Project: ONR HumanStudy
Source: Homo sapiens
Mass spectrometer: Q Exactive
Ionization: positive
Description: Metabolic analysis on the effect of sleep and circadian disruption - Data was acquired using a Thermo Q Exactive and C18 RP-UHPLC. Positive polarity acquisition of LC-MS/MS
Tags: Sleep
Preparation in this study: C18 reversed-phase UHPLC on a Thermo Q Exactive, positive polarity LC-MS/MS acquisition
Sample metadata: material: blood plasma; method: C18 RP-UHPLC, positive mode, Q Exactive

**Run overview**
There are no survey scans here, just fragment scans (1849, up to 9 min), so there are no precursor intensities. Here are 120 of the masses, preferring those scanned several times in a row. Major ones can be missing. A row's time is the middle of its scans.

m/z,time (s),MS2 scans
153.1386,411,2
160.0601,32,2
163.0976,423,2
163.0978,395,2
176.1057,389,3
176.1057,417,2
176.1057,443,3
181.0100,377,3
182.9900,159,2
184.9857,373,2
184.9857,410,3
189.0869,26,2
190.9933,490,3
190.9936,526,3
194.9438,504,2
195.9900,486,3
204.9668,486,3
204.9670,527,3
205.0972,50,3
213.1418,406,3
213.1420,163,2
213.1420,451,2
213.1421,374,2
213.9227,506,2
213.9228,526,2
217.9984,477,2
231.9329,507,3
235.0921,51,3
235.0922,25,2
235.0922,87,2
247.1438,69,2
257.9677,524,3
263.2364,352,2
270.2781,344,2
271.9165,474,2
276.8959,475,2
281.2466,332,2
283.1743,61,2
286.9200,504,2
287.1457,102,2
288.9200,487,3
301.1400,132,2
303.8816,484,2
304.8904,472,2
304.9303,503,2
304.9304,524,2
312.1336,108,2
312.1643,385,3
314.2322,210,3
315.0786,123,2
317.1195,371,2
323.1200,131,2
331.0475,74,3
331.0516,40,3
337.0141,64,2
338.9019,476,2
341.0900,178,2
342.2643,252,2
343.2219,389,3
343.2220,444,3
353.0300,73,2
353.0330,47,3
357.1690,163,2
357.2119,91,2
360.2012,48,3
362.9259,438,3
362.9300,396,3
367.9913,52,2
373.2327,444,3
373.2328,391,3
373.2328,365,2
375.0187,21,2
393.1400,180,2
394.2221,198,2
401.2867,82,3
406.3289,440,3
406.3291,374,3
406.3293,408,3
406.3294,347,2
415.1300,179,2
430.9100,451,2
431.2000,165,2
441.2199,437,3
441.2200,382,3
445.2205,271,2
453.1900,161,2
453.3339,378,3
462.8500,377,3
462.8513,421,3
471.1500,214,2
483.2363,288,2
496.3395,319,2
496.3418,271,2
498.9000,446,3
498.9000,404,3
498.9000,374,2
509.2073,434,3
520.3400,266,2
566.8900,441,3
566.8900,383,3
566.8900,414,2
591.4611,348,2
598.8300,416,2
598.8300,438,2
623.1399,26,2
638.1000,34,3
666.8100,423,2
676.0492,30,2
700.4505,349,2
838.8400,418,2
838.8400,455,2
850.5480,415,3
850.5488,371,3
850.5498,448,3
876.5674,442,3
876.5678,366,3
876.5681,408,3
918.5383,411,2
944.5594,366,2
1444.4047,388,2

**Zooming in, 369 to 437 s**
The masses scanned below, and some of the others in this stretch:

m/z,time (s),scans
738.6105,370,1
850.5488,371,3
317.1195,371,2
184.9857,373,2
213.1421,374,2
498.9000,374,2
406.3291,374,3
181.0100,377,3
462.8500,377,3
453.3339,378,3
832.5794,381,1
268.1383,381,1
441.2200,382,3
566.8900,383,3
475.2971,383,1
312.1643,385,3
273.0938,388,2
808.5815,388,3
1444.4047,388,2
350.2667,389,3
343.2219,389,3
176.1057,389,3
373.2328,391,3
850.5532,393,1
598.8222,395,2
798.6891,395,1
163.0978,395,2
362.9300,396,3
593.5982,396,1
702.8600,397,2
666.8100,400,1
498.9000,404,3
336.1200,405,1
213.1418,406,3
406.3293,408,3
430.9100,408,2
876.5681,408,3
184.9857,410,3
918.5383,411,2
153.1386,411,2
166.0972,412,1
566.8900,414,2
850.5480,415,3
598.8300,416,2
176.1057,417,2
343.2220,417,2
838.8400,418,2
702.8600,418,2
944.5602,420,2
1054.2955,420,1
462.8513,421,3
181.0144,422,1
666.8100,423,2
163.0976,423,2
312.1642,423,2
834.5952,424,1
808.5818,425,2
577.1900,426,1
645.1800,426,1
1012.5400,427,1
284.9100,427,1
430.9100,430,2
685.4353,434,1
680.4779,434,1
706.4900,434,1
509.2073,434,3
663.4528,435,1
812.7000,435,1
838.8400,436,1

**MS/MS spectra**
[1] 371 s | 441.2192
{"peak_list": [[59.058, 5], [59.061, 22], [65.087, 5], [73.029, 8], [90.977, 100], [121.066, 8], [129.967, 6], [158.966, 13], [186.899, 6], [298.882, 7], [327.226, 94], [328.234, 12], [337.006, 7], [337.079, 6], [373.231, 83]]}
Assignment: Low-mass fragments fit 73.029 C3H5O2+, 59.061 C2H7N2+.

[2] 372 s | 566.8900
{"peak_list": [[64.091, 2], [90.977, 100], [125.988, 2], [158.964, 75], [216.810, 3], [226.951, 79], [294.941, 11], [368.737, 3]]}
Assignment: Likely salt cluster ion.

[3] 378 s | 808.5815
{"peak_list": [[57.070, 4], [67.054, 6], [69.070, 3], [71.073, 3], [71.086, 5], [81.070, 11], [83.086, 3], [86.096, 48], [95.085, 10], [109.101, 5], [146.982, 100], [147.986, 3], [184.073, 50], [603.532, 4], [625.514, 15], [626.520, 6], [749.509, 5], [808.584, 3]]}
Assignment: Best ion formula, uncertain: C44H84NNaO8P+. Class: Glycerophospholipids.
Peak assignments: 57.070: C4H9+; 67.054: C5H7+; 71.086: C5H11+; 81.070: C6H9+; 86.096: C5H12N+; 95.085: C7H11+; 109.101: C8H13+; 146.982: C2H5NaO4P+; 749.509: C41H75NaO8P+ loss of C3H9N; 808.584: precursor

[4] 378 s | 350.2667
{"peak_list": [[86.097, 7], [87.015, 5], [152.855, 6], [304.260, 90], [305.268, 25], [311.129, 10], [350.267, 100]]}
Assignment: Best ion formula, uncertain: C19H37NNaO3+. A better scan would help confirm this.
Peak assignments: 86.097: C5H12N+; 304.260: C18H35NNaO+ loss of CH2O2; 350.267: precursor

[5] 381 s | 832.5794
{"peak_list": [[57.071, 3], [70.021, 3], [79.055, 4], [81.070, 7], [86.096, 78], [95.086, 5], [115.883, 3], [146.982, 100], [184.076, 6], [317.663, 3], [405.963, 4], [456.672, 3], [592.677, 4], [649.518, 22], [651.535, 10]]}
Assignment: The ion is C48H83NO8P+. A better scan would help confirm this. Much of the strong signal is not assigned to this ion.

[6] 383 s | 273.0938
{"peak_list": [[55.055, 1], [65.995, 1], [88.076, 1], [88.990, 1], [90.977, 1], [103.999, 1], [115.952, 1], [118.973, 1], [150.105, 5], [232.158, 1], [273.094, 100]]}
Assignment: Best ion formula, uncertain: C10H18NaO7+. This ion alone may not settle the call.
Peak assignments: 55.055: C4H7+; 273.094: precursor

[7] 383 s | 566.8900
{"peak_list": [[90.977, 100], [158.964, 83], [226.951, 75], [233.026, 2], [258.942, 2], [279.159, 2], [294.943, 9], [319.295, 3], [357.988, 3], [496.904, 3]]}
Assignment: Likely salt cluster ion.

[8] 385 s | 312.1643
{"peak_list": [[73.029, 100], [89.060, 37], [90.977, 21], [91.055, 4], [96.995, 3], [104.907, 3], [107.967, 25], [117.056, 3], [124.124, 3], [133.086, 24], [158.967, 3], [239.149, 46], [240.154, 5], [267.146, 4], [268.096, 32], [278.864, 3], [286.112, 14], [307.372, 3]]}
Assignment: C12H26NO8+; most likely C12H22O8 as [M+NH4]+. No structure assigned.
Candidates for C12H22O8 [M+NH4]+, with the chance of each: O=COCCOCCOCCOCCOCCOC=O (in silico) 0.16; O=C(O)CCOCCOCCOCCOCCC(=O)O 0.05; something else 0.79
Peak assignments: 73.029: C3H5O2+; 89.060: C4H9O2+; 91.055: C7H7+; 133.086: C6H13O3+ loss of C6H13NO5; 239.149: C10H23O6+ loss of C2H3NO2

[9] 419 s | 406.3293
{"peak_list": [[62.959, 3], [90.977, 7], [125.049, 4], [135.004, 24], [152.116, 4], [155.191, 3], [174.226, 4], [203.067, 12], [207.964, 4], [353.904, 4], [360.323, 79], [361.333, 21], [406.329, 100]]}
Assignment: [M+H]+ of C25H43NO3; a weak lead is 2-(hexadecylamino)-3-(4-hydroxyphenyl)propanoic acid, CCCCCCCCCCCCCCCCNC(Cc1ccc(O)cc1)C(=O)O or something close to it. A better scan would help confirm this.
Peak assignments: 360.323: C24H42NO+ loss of CH2O2; 406.329: precursor

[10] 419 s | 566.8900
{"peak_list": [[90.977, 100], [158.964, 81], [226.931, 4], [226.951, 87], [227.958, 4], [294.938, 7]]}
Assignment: Likely salt cluster ion.

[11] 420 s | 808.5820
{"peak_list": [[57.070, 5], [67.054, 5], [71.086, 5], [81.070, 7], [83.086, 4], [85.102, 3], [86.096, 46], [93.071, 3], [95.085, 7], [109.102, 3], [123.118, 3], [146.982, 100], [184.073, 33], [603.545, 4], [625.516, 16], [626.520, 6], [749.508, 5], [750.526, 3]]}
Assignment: Best ion formula, uncertain: C44H84NNaO8P+. Class: Glycerophospholipids.
Peak assignments: 57.070: C4H9+; 67.054: C5H7+; 71.086: C5H11+; 81.070: C6H9+; 86.096: C5H12N+; 95.085: C7H11+; 146.982: C2H5NaO4P+; 749.508: C41H75NaO8P+ loss of C3H9N

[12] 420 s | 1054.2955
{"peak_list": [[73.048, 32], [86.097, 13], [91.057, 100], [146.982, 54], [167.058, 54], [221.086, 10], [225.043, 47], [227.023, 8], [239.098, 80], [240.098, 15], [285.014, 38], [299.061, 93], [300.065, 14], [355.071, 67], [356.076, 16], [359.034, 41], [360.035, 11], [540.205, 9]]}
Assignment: Likely siloxane background ion.

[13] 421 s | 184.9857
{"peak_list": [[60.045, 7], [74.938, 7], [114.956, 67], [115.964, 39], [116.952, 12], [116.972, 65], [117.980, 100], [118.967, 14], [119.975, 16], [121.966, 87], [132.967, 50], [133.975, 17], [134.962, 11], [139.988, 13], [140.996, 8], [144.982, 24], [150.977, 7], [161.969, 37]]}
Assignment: Likely inorganic or metal-containing ion.

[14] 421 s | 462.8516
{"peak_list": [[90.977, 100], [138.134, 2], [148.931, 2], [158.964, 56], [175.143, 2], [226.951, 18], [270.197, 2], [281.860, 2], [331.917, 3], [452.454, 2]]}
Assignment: Probably not a sample metabolite as such: salt cluster ion, C4H8O10Cl2Na6K+.

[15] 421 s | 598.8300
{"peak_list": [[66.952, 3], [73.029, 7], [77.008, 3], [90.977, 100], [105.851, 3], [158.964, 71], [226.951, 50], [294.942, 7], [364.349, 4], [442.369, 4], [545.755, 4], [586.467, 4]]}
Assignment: Likely inorganic or metal-containing ion.

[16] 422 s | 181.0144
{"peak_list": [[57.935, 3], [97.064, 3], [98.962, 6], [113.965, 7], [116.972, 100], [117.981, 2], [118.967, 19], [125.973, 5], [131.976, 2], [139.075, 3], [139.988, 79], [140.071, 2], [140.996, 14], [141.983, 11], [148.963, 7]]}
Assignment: Likely inorganic or metal-containing ion.

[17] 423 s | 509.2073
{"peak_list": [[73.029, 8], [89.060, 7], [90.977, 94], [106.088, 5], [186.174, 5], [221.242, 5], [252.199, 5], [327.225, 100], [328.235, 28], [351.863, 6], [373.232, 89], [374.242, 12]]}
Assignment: Low-mass fragments fit 89.060 C4H9O2+, 73.029 C3H5O2+.

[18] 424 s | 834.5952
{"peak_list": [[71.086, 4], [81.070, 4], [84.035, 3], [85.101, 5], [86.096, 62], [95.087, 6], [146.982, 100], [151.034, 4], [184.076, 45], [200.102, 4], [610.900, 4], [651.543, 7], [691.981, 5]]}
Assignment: Best ion formula, uncertain: C46H86NNaO8P+. Class: Glycerophospholipids.
Peak assignments: 71.086: C5H11+; 81.070: C6H9+; 85.101: C6H13+; 86.096: C5H12N+; 95.087: C7H11+; 146.982: C2H5NaO4P+; 184.076: C12H10NO+

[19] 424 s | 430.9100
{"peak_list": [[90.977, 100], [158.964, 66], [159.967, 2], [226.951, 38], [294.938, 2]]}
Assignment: Likely salt cluster ion.

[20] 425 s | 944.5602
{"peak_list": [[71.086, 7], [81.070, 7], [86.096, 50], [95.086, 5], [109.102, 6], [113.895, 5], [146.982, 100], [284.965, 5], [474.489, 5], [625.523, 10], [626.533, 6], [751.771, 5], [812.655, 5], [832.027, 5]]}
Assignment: Low-mass fragments fit 109.102 C8H13+, 95.086 C7H11+, 86.096 C5H12N+, 81.070 C6H9+, 71.086 C5H11+.

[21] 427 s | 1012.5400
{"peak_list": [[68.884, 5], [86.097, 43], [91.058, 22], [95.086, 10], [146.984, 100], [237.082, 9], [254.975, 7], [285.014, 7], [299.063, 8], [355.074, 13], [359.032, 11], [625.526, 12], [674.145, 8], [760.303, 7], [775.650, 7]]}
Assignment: Low-mass fragments fit 95.086 C7H11+, 86.097 C5H12N+.

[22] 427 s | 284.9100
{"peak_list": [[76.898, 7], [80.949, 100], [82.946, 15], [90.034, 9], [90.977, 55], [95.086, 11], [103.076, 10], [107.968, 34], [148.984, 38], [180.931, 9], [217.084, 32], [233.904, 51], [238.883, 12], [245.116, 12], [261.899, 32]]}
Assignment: Likely inorganic or metal-containing ion. A better scan would help confirm this.

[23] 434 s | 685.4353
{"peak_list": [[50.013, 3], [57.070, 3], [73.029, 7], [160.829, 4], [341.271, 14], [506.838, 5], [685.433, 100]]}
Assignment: The ion is C42H63NaO4P+. This ion alone may not settle the call.

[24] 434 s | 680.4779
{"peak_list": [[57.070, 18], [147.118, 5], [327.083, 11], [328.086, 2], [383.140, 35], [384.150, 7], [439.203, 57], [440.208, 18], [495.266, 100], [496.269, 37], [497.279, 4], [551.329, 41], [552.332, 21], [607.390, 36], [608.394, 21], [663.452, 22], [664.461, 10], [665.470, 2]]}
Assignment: Likely Tris(2,4-di-tert-butylphenyl)phosphate, CC(C)(C)c1ccc(OP(=O)(Oc2ccc(C(C)(C)C)cc2C(C)(C)C)Oc2ccc(C(C)(C)C)cc2C(C)(C)C)c(C(C)(C)C)c1 (C42H63O4P, [M+NH4]+). Class: Organic phosphoric acids and derivatives.
Candidates for C42H63O4P [M+NH4]+, with the chance of each: Tris(2,4-di-tert-butylphenyl)phosphate, CC(C)(C)c1ccc(OP(=O)(Oc2ccc(C(C)(C)C)cc2C(C)(C)C)Oc2ccc(C(C)(C)C)cc2C(C)(C)C)c(C(C)(C)C)c1 0.78; something else 0.22
Peak assignments: 57.070: C4H9+; 147.118: C11H15+; 383.140: C22H24O4P+; 439.203: C26H32O4P+; 495.266: C30H40O4P+ loss of C12H27N; 497.279: C30H42O4P+ loss of C12H25N; 551.329: C34H48O4P+ loss of C8H19N; 607.390: C38H56O4P+ loss of C4H11N; 663.452: C42H64O4P+ loss of NH3

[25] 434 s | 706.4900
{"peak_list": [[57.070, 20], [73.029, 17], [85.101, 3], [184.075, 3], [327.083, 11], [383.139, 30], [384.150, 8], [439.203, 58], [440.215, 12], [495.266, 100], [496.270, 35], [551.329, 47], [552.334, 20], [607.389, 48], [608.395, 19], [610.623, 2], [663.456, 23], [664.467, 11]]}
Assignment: Low-mass fragments fit 73.029 C3H5O2+, 57.070 C4H9+.

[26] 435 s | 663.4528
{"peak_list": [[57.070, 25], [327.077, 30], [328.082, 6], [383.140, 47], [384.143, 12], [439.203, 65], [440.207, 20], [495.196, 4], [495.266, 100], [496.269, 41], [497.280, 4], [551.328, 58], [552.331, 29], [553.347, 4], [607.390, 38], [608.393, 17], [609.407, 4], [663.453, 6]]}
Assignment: Elutes with scan 24, and the two masses fit one molecule, C42H63O4P, as [M+NH4]+ there and [M+H]+ here. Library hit: Tris(2,4-di-tert-butylphenyl)phosphate; C42H63O4P; [M+H]+; CC(C)(C)c1ccc(OP(=O)(Oc2ccc(C(C)(C)C)cc2C(C)(C)C)Oc2ccc(C(C)(C)C)cc2C(C)(C)C)c(C(C)(C)C)c1. (Organic acids and derivatives / Organic phosphoric acids and derivatives).
Peak assignments: 327.077: C18H16O4P+; 383.140: C22H24O4P+; 439.203: C26H32O4P+; 495.266: C30H40O4P+ loss of C12H24; 551.328: C34H48O4P+ loss of C8H16; 607.390: C38H56O4P+ loss of C4H8; 663.453: precursor

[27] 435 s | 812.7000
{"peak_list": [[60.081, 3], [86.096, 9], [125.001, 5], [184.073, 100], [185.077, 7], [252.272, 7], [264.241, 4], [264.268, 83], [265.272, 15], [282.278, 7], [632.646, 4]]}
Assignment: HexCer 18:1;O2/24:0, C48H93NO8, [M+H]+; hexosylceramide by its class-specific fragments.
Peak assignments: 264.268: C18H34N+; 282.278: C18H36NO+

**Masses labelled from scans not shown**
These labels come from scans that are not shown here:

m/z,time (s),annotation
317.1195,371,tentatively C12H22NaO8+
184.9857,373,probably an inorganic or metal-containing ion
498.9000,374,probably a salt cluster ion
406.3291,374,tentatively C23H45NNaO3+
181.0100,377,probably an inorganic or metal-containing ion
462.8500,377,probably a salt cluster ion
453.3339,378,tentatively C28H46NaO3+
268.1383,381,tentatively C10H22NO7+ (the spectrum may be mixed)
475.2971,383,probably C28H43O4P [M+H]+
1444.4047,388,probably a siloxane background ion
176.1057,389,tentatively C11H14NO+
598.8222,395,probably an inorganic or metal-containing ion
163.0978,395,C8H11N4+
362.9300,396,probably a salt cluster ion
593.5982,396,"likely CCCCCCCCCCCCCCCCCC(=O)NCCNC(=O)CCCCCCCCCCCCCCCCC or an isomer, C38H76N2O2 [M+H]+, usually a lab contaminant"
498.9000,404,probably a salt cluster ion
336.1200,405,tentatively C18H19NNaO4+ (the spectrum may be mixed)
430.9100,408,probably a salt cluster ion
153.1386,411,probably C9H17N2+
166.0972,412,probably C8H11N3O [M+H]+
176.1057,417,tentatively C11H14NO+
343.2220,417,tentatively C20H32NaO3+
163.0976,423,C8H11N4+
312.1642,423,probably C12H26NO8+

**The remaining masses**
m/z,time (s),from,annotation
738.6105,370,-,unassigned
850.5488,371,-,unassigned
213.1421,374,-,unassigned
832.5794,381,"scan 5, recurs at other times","probably C48H83NO8P+ (the spectrum may be mixed) (perhaps background, or a peak's tail)"
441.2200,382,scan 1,unassigned
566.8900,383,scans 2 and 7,probably a salt cluster ion
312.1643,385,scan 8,probably C12H22O8 [M+NH4]+
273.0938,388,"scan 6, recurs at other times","tentatively C10H18NaO7+ (perhaps background, or a peak's tail)"
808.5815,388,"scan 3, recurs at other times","tentatively C44H84NNaO8P+ (perhaps background, or a peak's tail)"
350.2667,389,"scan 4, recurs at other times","tentatively C19H37NNaO3+ (perhaps background, or a peak's tail)"
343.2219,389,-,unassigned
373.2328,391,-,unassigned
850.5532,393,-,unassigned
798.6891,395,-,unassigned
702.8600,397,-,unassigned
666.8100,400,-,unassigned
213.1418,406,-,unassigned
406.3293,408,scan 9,"tentatively 2-(hexadecylamino)-3-(4-hydroxyphenyl)propanoic acid or an isomer, C25H43NO3 [M+H]+"
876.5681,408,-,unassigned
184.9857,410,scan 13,probably an inorganic or metal-containing ion
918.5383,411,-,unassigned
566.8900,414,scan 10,probably a salt cluster ion
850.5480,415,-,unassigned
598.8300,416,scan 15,probably an inorganic or metal-containing ion
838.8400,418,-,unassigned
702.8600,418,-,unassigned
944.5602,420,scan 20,unassigned
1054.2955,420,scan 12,probably a siloxane background ion
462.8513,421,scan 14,probably a salt cluster ion
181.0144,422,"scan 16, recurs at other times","probably an inorganic or metal-containing ion (perhaps background, or a peak's tail)"
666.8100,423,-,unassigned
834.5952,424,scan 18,tentatively C46H86NNaO8P+
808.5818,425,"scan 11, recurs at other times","tentatively C44H84NNaO8P+ (perhaps background, or a peak's tail)"
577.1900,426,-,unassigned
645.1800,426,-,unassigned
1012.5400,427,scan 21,unassigned
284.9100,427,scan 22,probably an inorganic or metal-containing ion
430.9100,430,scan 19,probably a salt cluster ion
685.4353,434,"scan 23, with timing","probably [M+Na]+ of the molecule that gives 663.4528 (putatively Tris(2,4-di-tert-butylphenyl)phosphate), usually a lab contaminant"
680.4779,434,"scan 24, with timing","probably [M+NH4]+ of the molecule that gives 663.4528 (putatively Tris(2,4-di-tert-butylphenyl)phosphate), usually a lab contaminant"
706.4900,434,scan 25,unassigned
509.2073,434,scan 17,unassigned
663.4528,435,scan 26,"putatively Tris(2,4-di-tert-butylphenyl)phosphate, C42H63O4P [M+H]+, usually a lab contaminant"
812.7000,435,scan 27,"HexCer 18:1;O2/24:0, C48H93NO8 [M+H]+"
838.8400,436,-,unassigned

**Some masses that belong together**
- At 435 s, 3 masses probably come from one molecule, putatively Tris(2,4-di-tert-butylphenyl)phosphate (C42H63O4P), usually a lab contaminant: 663.4528 [M+H]+, 685.4353 [M+Na]+ and 680.4779 [M+NH4]+.